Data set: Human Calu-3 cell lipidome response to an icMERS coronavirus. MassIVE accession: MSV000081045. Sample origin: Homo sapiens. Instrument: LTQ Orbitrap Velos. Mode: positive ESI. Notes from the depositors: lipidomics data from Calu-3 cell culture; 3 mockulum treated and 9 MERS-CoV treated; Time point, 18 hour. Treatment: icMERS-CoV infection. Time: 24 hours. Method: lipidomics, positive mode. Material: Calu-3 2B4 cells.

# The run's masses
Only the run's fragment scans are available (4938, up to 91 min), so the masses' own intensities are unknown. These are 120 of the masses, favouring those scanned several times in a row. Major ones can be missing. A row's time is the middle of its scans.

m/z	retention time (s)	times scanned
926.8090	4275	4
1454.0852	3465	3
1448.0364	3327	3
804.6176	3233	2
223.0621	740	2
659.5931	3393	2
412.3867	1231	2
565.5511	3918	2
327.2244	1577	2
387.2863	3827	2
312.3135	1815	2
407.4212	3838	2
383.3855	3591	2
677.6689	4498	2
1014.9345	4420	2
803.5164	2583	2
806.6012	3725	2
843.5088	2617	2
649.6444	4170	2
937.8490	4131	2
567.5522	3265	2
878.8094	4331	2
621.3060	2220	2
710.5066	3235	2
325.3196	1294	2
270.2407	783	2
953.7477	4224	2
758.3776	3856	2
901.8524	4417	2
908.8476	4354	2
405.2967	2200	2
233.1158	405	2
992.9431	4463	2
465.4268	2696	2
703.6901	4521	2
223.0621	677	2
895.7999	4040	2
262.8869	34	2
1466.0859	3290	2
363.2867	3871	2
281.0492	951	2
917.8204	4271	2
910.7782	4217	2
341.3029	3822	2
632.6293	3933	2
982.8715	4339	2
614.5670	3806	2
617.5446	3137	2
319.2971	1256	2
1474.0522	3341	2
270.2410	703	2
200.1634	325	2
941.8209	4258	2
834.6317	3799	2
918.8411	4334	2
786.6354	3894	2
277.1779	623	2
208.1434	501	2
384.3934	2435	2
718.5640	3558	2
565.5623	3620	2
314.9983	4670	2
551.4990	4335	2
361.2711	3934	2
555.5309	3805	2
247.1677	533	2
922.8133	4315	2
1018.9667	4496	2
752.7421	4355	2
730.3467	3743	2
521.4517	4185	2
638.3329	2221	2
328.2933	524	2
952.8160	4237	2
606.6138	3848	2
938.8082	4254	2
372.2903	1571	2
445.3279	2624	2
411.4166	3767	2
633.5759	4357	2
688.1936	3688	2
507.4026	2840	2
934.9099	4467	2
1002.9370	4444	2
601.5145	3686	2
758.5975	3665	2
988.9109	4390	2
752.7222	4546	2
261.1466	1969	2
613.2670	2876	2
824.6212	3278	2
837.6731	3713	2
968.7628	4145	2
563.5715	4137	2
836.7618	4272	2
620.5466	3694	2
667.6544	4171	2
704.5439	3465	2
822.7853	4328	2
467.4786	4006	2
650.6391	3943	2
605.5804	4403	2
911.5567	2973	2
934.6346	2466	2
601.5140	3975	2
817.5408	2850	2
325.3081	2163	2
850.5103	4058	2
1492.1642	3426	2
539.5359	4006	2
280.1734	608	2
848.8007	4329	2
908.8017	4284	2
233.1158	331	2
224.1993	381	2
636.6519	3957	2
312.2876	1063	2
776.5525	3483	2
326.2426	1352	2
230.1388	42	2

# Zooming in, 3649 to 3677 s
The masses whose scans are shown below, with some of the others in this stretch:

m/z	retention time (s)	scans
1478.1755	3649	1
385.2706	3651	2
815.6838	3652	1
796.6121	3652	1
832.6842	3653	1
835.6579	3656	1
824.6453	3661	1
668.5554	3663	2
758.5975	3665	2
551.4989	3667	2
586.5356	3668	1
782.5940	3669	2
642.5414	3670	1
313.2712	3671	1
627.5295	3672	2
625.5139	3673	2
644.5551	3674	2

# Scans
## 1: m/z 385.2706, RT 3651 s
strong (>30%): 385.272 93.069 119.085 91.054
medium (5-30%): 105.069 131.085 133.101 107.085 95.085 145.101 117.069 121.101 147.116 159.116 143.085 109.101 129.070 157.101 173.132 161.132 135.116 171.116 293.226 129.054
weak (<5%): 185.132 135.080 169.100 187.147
Ion formula C25H37O3+; adduct and structure open. Estimated probability 1.00.
Assigned peaks:
m/z 91.054 C7H7+
m/z 93.069 C7H9+
m/z 95.085 C7H11+
m/z 105.069 C8H9+
m/z 107.085 C8H11+
m/z 109.101 C8H13+
m/z 117.069 C9H9+
m/z 119.085 C9H11+
m/z 121.101 C9H13+
m/z 129.054 C6H9O3+
m/z 129.070 C10H9+
m/z 131.085 C10H11+
m/z 133.101 C10H13+
m/z 135.080 C9H11O+
m/z 135.116 C10H15+
m/z 143.085 C11H11+
m/z 145.101 C11H13+
m/z 147.116 C11H15+
m/z 157.101 C12H13+
m/z 159.116 C12H15+
m/z 161.132 C12H17+
m/z 169.100 C13H13+
m/z 171.116 C13H15+
m/z 173.132 C13H17+
m/z 185.132 C14H17+
m/z 187.147 C14H19+
m/z 293.226 C22H29+
m/z 385.272 C25H37O3+ (precursor)

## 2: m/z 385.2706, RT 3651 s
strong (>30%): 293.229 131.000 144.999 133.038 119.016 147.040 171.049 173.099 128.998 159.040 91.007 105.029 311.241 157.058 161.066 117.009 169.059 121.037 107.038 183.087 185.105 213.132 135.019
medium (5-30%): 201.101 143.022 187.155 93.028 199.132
Ion formula C25H37O3+; adduct and structure open. This scan alone may not settle the call. Much of the strong signal is not assigned to this ion.

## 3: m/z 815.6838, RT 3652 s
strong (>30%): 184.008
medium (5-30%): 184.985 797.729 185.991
Ion formula probably C47H94N2O6P+. The selected precursor is its M+2 isotope peak.

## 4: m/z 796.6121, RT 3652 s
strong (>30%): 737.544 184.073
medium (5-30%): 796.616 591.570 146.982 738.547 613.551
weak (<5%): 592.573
Ion formula probably C44H88NNaO7P+. Estimated probability 0.80. Likely class: Glycerophospholipids.
Assigned peaks:
m/z 146.982 C2H5NaO4P+
m/z 591.570 C39H75O3+
m/z 737.544 C41H79NaO7P+
m/z 796.616 C44H88NNaO7P+ (precursor)

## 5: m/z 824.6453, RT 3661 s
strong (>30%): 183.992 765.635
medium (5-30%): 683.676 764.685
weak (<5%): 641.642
Ion formula probably C48H91NO7P+. This scan alone may not settle the call. Estimated probability 0.70.
Assigned peaks:
m/z 183.992 C7H5O4P+•
m/z 765.635 C46H88NO5P+•

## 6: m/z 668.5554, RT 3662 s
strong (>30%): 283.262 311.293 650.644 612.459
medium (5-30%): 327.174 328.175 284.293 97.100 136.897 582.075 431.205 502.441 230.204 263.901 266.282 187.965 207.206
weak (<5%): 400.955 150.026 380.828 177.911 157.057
Ion formula probably C43H74NO4+. This scan alone may not settle the call. Estimated probability 0.79.
Assigned peaks:
m/z 283.262 C18H35O2+
m/z 284.293 C18H38NO+
m/z 311.293 C20H39O2+

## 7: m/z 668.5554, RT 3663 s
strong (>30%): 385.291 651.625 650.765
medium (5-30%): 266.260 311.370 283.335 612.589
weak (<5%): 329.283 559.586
Ion formula probably C43H74NO4+. This scan alone may not settle the call. Much of the strong signal is not assigned to this ion.

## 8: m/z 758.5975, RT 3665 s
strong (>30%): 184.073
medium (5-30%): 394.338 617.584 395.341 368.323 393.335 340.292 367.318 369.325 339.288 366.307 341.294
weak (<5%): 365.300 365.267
Ion formula probably C43H85NO7P+. Estimated probability 0.81. Likely class: Glycerophospholipids.
Assigned peaks:
m/z 184.073 C5H15NO4P+
m/z 339.288 C21H39O3+
m/z 393.335 C25H45O3+
m/z 617.584 C41H77O3+

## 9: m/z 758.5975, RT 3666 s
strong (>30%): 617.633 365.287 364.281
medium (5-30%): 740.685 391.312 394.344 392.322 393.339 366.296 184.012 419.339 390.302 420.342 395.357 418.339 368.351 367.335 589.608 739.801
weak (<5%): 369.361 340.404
Ion formula probably C43H85NO7P+. This scan alone may not settle the call.

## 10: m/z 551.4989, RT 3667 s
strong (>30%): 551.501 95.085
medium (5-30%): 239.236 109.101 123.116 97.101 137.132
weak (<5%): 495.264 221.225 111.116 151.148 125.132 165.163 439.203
Ion formula C35H67O4+; adduct and structure open. Estimated probability 1.00.
Assigned peaks:
m/z 95.085 C7H11+
m/z 97.101 C7H13+
m/z 109.101 C8H13+
m/z 111.116 C8H15+
m/z 123.116 C9H15+
m/z 125.132 C9H17+
m/z 137.132 C10H17+
m/z 151.148 C11H19+
m/z 165.163 C12H21+
m/z 221.225 C16H29+
m/z 239.236 C16H31O+
m/z 551.501 C35H67O4+ (precursor)

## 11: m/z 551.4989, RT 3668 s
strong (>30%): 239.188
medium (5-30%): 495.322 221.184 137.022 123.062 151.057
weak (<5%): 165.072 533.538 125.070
Ion formula C35H67O4+; adduct and structure open. This scan alone may not settle the call.

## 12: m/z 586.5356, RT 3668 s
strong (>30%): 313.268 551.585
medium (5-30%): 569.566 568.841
Ion formula C35H72NO5+; adduct and structure open. Much of the strong signal is not assigned to this ion.

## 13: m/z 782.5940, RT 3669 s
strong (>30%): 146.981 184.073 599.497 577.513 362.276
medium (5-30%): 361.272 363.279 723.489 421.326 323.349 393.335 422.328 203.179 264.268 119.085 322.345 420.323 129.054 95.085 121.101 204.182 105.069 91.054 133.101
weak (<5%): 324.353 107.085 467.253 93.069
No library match. No formula scored well. By mass alone: 133.101 C10H13+, 129.054 C6H9O3+, 121.101 C9H13+, 119.085 C9H11+, 105.069 C8H9+, 95.085 C7H11+, 91.054 C7H7+.

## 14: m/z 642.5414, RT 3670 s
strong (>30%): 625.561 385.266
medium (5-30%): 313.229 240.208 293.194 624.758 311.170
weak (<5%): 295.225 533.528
Ion formula probably C41H72NO4+. Much of the strong signal is not assigned to this ion.

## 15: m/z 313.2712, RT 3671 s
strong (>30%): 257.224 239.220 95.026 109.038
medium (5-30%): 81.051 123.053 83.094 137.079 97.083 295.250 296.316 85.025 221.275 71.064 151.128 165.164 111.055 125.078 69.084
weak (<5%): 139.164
Ion formula probably C19H37O3+. This scan alone may not settle the call. Much of the strong signal is not assigned to this ion.

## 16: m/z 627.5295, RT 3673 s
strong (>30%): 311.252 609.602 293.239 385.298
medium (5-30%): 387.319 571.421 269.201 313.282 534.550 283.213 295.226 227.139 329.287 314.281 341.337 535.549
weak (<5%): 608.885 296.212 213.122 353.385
Ion formula C41H71O4+; adduct and structure open. This scan alone may not settle the call. Much of the strong signal is not assigned to this ion.

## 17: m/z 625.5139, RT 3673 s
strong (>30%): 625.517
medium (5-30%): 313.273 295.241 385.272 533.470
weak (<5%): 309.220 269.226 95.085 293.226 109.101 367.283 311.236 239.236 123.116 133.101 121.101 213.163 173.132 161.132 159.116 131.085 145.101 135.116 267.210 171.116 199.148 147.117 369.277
Ion formula probably C41H69O4+. Estimated probability 0.80.
Assigned peaks:
m/z 95.085 C7H11+
m/z 109.101 C8H13+
m/z 121.101 C9H13+
m/z 123.116 C9H15+
m/z 131.085 C10H11+
m/z 133.101 C10H13+
m/z 135.116 C10H15+
m/z 145.101 C11H13+
m/z 147.117 C11H15+
m/z 159.116 C12H15+
m/z 161.132 C12H17+
m/z 171.116 C13H15+
m/z 173.132 C13H17+
m/z 199.148 C15H19+
m/z 213.163 C16H21+
m/z 239.236 C16H31O+
m/z 267.210 C20H27+
m/z 269.226 C20H29+
m/z 293.226 C22H29+
m/z 295.241 C22H31+
m/z 309.220 C22H29O+
m/z 311.236 C22H31O+
m/z 313.273 C19H37O3+
m/z 367.283 C22H39O4+
m/z 369.277 C25H37O2+
m/z 385.272 C25H37O3+
m/z 533.470 C38H61O+
m/z 625.517 C41H69O4+ (precursor)

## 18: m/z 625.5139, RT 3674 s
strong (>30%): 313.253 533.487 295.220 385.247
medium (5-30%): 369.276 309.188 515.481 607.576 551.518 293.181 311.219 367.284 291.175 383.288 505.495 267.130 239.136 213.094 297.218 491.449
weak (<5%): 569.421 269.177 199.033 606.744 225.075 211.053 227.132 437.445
Ion formula probably C41H69O4+. This scan alone may not settle the call.

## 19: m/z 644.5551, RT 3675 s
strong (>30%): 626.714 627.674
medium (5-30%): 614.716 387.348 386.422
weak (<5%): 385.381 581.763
Ion formula probably C41H74NO4+. Another ion of the same compound would help confirm this. Much of the strong signal is not assigned to this ion.

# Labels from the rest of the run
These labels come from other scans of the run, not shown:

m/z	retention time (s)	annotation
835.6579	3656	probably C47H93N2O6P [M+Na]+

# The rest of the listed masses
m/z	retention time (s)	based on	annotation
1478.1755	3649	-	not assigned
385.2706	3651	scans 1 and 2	C25H37O3+
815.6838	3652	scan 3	perhaps an isotope peak of C47H94N2O6P+
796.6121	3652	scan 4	tentatively C44H88NNaO7P+
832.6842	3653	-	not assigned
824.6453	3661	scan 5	tentatively C48H91NO7P+
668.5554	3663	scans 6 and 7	tentatively C43H74NO4+
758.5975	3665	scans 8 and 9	tentatively C43H85NO7P+
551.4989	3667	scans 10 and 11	C35H67O4+
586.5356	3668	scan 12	probably C35H72NO5+ (the spectrum may be mixed)
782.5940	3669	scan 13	not assigned
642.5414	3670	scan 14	tentatively C41H72NO4+ (the spectrum may be mixed)
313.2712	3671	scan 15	tentatively C19H37O3+ (the spectrum may be mixed)
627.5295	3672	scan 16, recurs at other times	probably C41H71O4+ (the spectrum may be mixed) (perhaps background, or a peak's tail)
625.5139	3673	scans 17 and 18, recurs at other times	tentatively C41H69O4+ (perhaps background, or a peak's tail)
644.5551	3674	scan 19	tentatively C41H74NO4+ (the spectrum may be mixed)